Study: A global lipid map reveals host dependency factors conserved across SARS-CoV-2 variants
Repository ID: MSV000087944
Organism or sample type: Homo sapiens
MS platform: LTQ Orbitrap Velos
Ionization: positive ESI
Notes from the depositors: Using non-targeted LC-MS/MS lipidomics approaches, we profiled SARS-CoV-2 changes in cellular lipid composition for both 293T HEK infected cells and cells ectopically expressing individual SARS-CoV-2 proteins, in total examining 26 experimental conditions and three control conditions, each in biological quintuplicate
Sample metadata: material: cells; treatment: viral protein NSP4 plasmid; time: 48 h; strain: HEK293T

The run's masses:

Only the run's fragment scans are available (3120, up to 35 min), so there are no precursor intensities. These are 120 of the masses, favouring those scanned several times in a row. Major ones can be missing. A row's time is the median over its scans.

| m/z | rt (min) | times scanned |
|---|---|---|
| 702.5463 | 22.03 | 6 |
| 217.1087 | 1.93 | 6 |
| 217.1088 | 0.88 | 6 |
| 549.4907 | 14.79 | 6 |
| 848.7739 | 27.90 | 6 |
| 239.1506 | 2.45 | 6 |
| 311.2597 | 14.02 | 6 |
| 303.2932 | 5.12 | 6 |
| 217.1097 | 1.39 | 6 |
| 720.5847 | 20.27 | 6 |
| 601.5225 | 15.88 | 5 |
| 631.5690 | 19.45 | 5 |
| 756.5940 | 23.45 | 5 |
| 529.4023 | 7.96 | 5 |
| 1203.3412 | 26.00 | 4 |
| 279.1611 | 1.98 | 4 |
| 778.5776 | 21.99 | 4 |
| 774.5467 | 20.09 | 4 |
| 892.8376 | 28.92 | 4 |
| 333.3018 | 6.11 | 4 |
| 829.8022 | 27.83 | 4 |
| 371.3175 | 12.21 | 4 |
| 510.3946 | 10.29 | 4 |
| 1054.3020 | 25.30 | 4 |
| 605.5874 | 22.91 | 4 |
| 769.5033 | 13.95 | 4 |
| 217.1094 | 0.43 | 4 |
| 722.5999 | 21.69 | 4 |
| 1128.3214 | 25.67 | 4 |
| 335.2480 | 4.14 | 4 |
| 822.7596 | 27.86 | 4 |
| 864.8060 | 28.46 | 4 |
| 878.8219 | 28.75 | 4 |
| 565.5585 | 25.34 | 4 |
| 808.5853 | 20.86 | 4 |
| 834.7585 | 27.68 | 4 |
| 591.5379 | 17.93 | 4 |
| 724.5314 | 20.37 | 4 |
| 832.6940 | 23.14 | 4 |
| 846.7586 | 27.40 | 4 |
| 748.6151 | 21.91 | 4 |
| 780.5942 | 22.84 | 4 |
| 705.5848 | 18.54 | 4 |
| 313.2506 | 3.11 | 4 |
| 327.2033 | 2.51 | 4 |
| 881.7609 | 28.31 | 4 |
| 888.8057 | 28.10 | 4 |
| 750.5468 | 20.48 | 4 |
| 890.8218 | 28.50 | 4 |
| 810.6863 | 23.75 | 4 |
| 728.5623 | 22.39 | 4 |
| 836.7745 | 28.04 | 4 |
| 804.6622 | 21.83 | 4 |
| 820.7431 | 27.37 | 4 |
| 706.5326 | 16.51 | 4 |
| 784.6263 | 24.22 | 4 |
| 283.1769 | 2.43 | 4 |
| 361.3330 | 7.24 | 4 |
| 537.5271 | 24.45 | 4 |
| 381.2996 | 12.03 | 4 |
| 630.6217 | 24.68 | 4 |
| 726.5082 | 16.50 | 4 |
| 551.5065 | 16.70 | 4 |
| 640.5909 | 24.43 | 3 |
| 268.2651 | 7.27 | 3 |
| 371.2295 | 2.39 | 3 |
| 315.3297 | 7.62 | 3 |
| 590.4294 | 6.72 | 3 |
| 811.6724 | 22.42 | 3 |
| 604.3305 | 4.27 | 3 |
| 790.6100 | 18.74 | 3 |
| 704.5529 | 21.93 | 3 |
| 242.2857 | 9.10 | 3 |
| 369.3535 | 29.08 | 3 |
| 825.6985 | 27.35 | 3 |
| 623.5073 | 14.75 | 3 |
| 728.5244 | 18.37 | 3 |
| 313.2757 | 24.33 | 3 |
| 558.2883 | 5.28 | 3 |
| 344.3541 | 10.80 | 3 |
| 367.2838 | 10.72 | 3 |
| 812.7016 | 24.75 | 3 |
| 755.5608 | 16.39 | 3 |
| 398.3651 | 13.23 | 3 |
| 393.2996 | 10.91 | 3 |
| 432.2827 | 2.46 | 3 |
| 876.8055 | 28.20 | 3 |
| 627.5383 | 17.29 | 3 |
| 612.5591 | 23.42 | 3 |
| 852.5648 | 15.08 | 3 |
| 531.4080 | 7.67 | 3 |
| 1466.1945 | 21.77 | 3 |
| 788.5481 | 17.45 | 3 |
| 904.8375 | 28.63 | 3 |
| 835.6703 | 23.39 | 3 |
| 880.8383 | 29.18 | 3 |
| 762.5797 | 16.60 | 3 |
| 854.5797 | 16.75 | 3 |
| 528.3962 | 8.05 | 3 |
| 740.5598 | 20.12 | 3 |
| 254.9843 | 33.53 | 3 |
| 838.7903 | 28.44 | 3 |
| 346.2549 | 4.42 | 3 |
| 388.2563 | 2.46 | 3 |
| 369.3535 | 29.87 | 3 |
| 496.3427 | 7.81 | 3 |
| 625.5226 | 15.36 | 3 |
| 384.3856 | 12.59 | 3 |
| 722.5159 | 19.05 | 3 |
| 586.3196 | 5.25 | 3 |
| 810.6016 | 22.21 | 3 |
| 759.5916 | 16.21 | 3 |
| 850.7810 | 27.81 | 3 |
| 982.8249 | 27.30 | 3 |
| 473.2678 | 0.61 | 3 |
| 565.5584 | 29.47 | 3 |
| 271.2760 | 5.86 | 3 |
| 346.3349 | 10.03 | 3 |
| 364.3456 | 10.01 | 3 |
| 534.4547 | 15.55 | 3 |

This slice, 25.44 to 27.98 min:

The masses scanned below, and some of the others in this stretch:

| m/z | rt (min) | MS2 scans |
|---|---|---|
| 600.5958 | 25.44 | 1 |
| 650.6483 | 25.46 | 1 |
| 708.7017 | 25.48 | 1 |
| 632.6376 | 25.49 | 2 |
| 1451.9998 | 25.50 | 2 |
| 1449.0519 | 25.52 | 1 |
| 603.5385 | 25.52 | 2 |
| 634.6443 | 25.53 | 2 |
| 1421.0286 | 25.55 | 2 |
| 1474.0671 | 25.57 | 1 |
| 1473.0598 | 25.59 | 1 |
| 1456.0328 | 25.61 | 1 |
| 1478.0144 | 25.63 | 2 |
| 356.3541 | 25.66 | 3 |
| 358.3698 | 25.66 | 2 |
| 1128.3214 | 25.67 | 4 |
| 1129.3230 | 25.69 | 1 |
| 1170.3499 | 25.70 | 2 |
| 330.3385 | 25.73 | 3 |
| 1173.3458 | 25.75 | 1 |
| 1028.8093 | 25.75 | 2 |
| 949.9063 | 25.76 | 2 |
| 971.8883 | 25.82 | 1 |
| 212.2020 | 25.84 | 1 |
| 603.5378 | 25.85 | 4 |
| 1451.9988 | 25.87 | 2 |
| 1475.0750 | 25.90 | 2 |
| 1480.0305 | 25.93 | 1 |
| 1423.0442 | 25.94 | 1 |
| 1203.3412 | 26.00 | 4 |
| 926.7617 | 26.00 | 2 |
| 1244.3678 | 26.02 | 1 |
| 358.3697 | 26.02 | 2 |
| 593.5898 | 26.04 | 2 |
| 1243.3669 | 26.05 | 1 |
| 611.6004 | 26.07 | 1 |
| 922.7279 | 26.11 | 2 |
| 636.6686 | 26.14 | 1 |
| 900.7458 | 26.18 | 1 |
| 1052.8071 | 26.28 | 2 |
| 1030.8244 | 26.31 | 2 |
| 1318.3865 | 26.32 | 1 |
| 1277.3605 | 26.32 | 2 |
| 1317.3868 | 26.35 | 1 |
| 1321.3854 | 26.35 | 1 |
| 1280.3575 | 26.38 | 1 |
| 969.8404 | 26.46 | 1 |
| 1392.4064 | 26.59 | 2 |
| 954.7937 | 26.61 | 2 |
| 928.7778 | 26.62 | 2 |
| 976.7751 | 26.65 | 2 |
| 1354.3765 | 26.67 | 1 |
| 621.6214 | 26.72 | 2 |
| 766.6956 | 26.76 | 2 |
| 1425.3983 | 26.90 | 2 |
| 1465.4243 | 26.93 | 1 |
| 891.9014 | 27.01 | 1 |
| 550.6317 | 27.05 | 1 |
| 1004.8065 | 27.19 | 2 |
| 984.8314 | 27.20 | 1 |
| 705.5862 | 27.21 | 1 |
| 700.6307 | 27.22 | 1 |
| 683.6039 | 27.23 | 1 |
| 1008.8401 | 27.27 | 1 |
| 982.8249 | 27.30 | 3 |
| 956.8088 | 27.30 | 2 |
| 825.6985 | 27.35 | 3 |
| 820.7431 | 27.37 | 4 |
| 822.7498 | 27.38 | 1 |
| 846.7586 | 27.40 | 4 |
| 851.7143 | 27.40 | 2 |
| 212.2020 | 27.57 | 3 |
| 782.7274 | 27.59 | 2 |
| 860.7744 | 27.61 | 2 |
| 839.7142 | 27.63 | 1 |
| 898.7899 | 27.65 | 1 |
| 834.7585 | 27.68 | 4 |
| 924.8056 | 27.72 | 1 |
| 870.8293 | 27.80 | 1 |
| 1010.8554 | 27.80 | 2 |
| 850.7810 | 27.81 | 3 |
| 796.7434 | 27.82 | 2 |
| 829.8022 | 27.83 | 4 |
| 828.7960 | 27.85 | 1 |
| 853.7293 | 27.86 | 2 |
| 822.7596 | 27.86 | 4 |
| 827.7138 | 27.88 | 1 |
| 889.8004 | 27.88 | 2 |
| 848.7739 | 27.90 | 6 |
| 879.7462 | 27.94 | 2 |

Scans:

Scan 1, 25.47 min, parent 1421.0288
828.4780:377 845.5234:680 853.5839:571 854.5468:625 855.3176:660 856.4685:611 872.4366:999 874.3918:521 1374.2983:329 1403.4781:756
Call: Best ion formula, uncertain: C77H148NO17P2+. This scan alone may not settle the call. Much of the strong signal is not assigned to this ion.

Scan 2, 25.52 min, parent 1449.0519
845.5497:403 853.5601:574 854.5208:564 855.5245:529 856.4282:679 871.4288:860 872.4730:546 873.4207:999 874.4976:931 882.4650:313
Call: Best ion formula, uncertain: C79H150NO17P2+. The selected precursor is its M+2 isotope peak.

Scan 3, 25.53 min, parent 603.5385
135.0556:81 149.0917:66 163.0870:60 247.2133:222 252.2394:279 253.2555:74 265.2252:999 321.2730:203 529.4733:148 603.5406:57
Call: Ion formula C39H71O4+; adduct and structure open. This scan alone may not settle the call. Much of the strong signal is not assigned to this ion.

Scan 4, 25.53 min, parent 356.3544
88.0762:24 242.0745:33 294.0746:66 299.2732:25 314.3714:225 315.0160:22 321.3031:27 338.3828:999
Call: Best ion formula, uncertain: C22H46NO2+. Much of the strong signal is not assigned to this ion.

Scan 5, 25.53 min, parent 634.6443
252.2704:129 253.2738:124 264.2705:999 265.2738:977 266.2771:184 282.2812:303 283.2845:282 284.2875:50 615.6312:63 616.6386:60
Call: Likely inorganic or metal-containing ion. This scan alone may not settle the call. Confidence 0.78.

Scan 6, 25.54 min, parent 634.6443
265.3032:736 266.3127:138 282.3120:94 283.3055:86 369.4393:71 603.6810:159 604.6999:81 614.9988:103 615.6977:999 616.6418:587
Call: Best ion formula, uncertain: C42H82NO2+. The selected precursor is its M+2 isotope peak.

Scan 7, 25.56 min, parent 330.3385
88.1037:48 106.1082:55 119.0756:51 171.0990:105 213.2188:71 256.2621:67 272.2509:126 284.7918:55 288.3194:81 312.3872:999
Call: Best ion formula, uncertain: C20H44NO2+. Much of the strong signal is not assigned to this ion.

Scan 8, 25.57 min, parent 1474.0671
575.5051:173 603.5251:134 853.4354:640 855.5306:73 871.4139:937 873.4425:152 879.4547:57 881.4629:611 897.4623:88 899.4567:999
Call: Best ion formula, uncertain: C81H152NO17P2+. The selected precursor is its M+1 isotope peak.

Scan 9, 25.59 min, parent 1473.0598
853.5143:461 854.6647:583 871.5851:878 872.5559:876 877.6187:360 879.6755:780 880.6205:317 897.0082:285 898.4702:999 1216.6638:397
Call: Best ion formula, uncertain: C81H152NO17P2+. Much of the strong signal is not assigned to this ion.

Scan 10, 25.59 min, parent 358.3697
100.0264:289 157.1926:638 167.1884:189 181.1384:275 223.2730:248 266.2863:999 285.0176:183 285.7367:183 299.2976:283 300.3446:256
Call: Ion formula C22H48NO2+; adduct and structure open. Much of the strong signal is not assigned to this ion.

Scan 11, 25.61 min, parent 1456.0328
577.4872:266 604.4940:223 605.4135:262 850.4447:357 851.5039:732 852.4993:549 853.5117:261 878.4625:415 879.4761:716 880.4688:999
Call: Best ion formula, uncertain: C81H149O17P2+. This ion alone may not settle the call. Much of the strong signal is not assigned to this ion.

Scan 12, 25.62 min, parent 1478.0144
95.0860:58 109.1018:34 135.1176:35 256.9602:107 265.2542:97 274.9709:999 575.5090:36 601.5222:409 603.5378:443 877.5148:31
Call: Tentatively the lipid CL 72:5 (C81H148O17P2, [M+Na]+). Confidence 0.58.
Peaks: 274.9709: C3H10NaO9P2+; 265.2542: C18H33O+; 256.9602: C3H8NaO8P2+; 95.0860: C7H11+

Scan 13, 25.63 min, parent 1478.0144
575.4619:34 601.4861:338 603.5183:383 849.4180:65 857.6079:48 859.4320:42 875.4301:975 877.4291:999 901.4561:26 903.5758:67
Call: Best ion formula, uncertain: C81H148NaO17P2+. This scan alone may not settle the call. Much of the strong signal is not assigned to this ion.

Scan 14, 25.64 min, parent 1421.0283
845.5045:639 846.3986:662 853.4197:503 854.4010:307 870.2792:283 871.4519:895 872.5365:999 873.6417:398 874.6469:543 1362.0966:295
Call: Best ion formula, uncertain: C77H148NO17P2+. Much of the strong signal is not assigned to this ion.

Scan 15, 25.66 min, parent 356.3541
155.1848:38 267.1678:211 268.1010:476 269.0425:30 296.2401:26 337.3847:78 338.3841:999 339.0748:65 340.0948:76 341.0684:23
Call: Ion formula C22H46NO2+; adduct and structure open. Much of the strong signal is not assigned to this ion.

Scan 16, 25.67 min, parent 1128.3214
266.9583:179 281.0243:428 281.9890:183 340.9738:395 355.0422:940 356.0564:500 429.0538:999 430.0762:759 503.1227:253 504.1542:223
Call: Likely siloxane background ion. This scan alone may not settle the call. Confidence 0.93.

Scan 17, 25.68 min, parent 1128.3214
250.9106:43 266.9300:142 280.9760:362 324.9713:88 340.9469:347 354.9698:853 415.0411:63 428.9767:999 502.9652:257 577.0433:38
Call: Likely siloxane background ion. This scan alone may not settle the call. Confidence 0.93.

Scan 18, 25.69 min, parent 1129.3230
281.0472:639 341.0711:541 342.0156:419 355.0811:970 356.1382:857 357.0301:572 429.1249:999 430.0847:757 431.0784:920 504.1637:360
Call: Likely siloxane background ion. This scan alone may not settle the call. Confidence 0.93.

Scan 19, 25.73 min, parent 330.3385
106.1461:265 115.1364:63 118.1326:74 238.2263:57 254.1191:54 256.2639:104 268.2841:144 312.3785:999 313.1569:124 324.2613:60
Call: Best ion formula, uncertain: C20H44NO2+. Much of the strong signal is not assigned to this ion.

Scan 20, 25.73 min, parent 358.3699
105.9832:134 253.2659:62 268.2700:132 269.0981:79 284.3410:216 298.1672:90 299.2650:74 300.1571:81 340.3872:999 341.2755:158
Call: Best ion formula, uncertain: C22H48NO2+.

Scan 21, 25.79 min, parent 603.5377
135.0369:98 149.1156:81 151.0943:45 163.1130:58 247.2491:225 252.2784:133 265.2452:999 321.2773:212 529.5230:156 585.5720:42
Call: Best ion formula, uncertain: C39H71O4+. Much of the strong signal is not assigned to this ion.

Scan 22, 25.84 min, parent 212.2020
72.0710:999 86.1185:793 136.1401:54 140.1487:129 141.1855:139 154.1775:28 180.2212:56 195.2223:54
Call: Best ion formula, uncertain: C13H26NO+. Much of the strong signal is not assigned to this ion.

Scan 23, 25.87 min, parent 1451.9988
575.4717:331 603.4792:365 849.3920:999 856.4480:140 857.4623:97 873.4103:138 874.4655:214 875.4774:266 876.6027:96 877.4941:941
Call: Best ion formula, uncertain: C79H146NaO17P2+. This scan alone may not settle the call. Much of the strong signal is not assigned to this ion.

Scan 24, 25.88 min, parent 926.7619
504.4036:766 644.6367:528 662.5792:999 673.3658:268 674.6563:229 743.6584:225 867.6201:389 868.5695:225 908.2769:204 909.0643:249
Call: Best ion formula, uncertain: C54H105NO8P+. This ion alone may not settle the call.

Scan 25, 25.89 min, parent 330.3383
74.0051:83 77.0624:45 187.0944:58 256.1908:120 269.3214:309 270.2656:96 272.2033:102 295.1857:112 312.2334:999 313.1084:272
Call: Ion formula C20H44NO2+; adduct and structure open. Much of the strong signal is not assigned to this ion.

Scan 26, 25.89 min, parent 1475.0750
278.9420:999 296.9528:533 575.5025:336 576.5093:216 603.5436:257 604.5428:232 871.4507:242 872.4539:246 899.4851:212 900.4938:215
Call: Best ion formula, uncertain: C81H154NO17P2+. This scan alone may not settle the call. Much of the strong signal is not assigned to this ion.

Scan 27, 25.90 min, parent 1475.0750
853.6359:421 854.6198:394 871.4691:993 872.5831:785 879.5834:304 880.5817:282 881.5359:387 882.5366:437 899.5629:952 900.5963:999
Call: Best ion formula, uncertain: C81H154NO17P2+. Much of the strong signal is not assigned to this ion.

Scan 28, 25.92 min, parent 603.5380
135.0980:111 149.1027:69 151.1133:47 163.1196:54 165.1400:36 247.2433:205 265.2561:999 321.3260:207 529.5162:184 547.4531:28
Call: Best ion formula, uncertain: C39H71O4+. Much of the strong signal is not assigned to this ion.

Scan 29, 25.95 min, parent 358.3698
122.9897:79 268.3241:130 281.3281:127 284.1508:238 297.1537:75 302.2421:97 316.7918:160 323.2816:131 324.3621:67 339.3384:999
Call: Best ion formula, uncertain: C22H48NO2+.

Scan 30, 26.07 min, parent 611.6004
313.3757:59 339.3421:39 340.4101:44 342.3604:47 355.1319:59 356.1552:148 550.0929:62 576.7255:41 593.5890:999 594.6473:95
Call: Ion formula C39H79O4+; adduct and structure open. Confidence 0.97.
Peaks: 593.5890: C39H77O3+

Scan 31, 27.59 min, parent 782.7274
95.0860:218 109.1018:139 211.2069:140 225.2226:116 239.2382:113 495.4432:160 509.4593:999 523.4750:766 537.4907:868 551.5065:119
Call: Level 3: TG 45:0 | C48H92O6 | [M+NH4]+. Only the total of carbons and double bonds is known.
Peaks: 551.5065: C35H67O4+; 537.4907: C34H65O4+; 523.4750: C33H63O4+; 509.4593: C32H61O4+; 495.4432: C31H59O4+; 239.2382: C16H31O+; 225.2226: C15H29O+; 211.2069: C14H27O+; 109.1018: C8H13+; 95.0860: C7H11+

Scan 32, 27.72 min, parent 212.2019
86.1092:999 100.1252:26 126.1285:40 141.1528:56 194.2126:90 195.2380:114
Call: Ion formula C13H26NO+; adduct and structure open. Confidence 0.97.
Peaks: 126.1285: C8H16N+

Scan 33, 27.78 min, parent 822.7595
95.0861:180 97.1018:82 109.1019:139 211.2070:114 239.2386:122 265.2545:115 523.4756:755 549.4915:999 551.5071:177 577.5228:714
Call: Level 3: TG 48:1 | C51H96O6 | [M+NH4]+.
Peaks: 577.5228: C37H69O4+; 551.5071: C35H67O4+; 549.4915: C35H65O4+; 523.4756: C33H63O4+; 265.2545: C18H33O+; 239.2386: C16H31O+; 211.2070: C14H27O+; 109.1019: C8H13+; 97.1018: C7H13+; 95.0861: C7H11+

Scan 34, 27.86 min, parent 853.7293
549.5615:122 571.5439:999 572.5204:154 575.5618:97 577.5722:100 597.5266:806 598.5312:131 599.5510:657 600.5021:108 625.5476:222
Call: Ion formula C53H98NaO6+; adduct and structure open. This scan alone may not settle the call.

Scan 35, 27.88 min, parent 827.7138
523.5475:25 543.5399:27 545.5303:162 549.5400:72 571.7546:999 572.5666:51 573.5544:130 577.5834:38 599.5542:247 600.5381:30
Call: Elutes with scan 33, and together they fit one molecule, C51H96O6, as [M+NH4]+ there and [M+Na]+ here. So this ion is probably C51H96NaO6+.

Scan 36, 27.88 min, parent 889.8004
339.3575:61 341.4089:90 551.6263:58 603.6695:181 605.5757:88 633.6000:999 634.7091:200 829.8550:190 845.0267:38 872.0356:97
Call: Ion formula C55H105N2O6+; adduct and structure open. This ion alone may not settle the call.

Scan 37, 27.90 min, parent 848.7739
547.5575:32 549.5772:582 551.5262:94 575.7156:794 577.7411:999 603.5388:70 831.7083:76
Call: Best ion formula, uncertain: C53H102NO6+.

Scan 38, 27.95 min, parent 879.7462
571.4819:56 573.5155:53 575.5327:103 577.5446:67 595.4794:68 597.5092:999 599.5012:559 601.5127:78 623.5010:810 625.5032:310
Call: Ion formula C55H100NaO6+; adduct and structure open. This scan alone may not settle the call.

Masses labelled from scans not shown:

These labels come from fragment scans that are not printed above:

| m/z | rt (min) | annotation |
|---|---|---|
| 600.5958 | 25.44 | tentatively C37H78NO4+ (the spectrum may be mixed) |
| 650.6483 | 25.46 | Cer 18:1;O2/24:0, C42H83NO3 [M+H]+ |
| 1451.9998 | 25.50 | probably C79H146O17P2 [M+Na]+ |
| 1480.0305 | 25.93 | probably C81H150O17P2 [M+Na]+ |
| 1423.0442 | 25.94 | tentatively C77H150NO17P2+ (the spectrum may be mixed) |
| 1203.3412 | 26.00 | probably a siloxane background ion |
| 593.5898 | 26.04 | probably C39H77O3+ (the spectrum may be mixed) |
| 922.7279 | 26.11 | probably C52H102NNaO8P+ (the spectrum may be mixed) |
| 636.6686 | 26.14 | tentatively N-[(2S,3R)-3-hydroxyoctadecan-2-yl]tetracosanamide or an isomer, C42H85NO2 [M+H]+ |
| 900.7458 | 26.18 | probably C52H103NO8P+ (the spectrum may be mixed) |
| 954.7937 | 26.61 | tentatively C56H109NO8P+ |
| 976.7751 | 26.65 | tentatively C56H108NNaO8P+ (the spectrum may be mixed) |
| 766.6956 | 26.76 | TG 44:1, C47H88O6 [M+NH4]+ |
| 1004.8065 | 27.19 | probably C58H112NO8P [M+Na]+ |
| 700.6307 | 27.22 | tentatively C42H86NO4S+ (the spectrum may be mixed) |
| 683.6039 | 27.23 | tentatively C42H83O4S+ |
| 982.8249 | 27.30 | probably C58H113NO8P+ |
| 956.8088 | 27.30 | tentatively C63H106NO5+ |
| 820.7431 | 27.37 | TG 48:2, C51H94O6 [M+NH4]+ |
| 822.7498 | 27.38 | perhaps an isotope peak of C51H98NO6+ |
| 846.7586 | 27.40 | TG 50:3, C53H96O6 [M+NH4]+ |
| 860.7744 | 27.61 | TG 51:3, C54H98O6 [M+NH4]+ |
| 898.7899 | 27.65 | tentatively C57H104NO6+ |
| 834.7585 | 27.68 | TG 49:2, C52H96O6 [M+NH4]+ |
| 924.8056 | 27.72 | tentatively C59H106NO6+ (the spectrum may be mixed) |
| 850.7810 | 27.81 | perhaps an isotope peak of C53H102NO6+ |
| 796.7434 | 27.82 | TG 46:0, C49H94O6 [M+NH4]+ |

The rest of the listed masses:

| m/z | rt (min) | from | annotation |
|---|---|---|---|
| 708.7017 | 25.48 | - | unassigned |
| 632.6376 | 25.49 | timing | probably [M+H-H2O]+ of the molecule that gives 650.6483 (Cer 18:1;O2/24:0) |
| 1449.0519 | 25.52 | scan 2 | perhaps an isotope peak of C79H150NO17P2+ |
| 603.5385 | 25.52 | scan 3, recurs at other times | probably C39H71O4+ (the spectrum may be mixed) (perhaps background, or a peak's tail) |
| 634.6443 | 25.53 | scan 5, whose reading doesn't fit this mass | unassigned |
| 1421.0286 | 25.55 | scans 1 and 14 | tentatively C77H148NO17P2+ (the spectrum may be mixed) |
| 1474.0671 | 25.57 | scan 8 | perhaps an isotope peak of C81H152NO17P2+ |
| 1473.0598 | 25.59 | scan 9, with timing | probably [M+NH4]+ of the molecule that gives 1478.0144 (tentatively CL 72:5) |
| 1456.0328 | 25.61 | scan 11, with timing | probably [M+H]+ of the molecule that gives 1478.0144 (tentatively CL 72:5) |
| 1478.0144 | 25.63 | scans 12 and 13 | tentatively CL 72:5, C81H148O17P2 [M+Na]+ |
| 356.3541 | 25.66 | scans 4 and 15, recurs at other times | tentatively C22H46NO2+ (the spectrum may be mixed) (perhaps background, or a peak's tail) |
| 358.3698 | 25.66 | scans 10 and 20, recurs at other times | probably C22H48NO2+ (the spectrum may be mixed) (perhaps background, or a peak's tail) |
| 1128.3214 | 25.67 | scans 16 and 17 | probably a siloxane background ion |
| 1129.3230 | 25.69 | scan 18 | probably a siloxane background ion |
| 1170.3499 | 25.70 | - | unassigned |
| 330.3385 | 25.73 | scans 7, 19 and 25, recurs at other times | tentatively C20H44NO2+ (the spectrum may be mixed) (perhaps background, or a peak's tail) |
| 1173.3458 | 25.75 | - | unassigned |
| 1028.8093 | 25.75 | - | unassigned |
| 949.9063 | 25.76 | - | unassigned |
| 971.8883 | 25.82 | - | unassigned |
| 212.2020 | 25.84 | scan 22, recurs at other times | tentatively C13H26NO+ (the spectrum may be mixed) (perhaps background, or a peak's tail) |
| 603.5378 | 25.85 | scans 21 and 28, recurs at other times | tentatively C39H71O4+ (the spectrum may be mixed) (perhaps background, or a peak's tail) |
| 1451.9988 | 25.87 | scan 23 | tentatively C79H146NaO17P2+ (the spectrum may be mixed) |
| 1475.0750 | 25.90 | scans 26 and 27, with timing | probably [M+NH4]+ of the molecule that gives 1480.0305 (C81H150O17P2) |
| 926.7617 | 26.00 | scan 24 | tentatively C54H105NO8P+ |
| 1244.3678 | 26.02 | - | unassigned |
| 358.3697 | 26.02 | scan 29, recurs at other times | tentatively C22H48NO2+ (perhaps background, or a peak's tail) |
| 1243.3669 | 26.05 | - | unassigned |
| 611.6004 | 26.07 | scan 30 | C39H79O4+ |
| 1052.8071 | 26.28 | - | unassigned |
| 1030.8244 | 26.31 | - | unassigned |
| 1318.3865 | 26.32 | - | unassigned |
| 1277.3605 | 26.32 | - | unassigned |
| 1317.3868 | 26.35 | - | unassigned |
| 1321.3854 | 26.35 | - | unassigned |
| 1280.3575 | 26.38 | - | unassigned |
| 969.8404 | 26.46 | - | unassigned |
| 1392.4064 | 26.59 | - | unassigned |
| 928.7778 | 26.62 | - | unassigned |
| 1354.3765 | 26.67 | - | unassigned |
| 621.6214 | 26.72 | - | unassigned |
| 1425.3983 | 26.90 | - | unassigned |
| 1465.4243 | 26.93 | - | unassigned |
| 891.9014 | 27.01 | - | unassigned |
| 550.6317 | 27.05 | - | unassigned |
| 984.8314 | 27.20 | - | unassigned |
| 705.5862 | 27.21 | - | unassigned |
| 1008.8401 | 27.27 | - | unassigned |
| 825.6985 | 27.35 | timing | probably [M+Na]+ of the molecule that gives 820.7431 (TG 48:2) |
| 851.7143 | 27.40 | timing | probably [M+Na]+ of the molecule that gives 846.7586 (TG 50:3) |
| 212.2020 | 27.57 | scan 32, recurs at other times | C13H26NO+ (perhaps background, or a peak's tail) |
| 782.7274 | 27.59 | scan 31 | TG 45:0, C48H92O6 [M+NH4]+ |
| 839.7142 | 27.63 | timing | probably [M+Na]+ of the molecule that gives 834.7585 (TG 49:2) |
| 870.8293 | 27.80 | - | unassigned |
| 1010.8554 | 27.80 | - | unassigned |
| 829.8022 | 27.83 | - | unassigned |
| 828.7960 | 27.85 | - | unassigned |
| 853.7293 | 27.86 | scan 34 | probably C53H98NaO6+ |
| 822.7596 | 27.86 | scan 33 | TG 48:1, C51H96O6 [M+NH4]+ |
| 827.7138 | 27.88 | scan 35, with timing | probably [M+Na]+ of the molecule that gives 822.7596 (TG 48:1) |
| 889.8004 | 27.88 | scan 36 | probably C55H105N2O6+ |
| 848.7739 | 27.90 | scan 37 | tentatively C53H102NO6+ |
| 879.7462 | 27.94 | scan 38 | probably C55H100NaO6+ |

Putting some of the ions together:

- At 25.46 min, 2 masses probably come from one molecule, Cer 18:1;O2/24:0 (C42H83NO3): 650.6483 [M+H]+ and 632.6376 [M+H-H2O]+.
- At 25.63 min, 3 masses probably come from one molecule, tentatively CL 72:5 (C81H148O17P2): 1478.0144 [M+Na]+, 1456.0328 [M+H]+ and 1473.0598 [M+NH4]+.
- At 25.93 min, 2 masses probably come from one molecule, C81H150O17P2: 1480.0305 [M+Na]+ and 1475.0750 [M+NH4]+.
- At 27.37 min, 2 masses probably come from one molecule, TG 48:2 (C51H94O6): 820.7431 [M+NH4]+ and 825.6985 [M+Na]+.
- At 27.40 min, 2 masses probably come from one molecule, TG 50:3 (C53H96O6): 846.7586 [M+NH4]+ and 851.7143 [M+Na]+.
- At 27.68 min, 2 masses probably come from one molecule, TG 49:2 (C52H96O6): 834.7585 [M+NH4]+ and 839.7142 [M+Na]+.
- At 27.86 min, 2 masses probably come from one molecule, TG 48:1 (C51H96O6): 822.7596 [M+NH4]+ and 827.7138 [M+Na]+.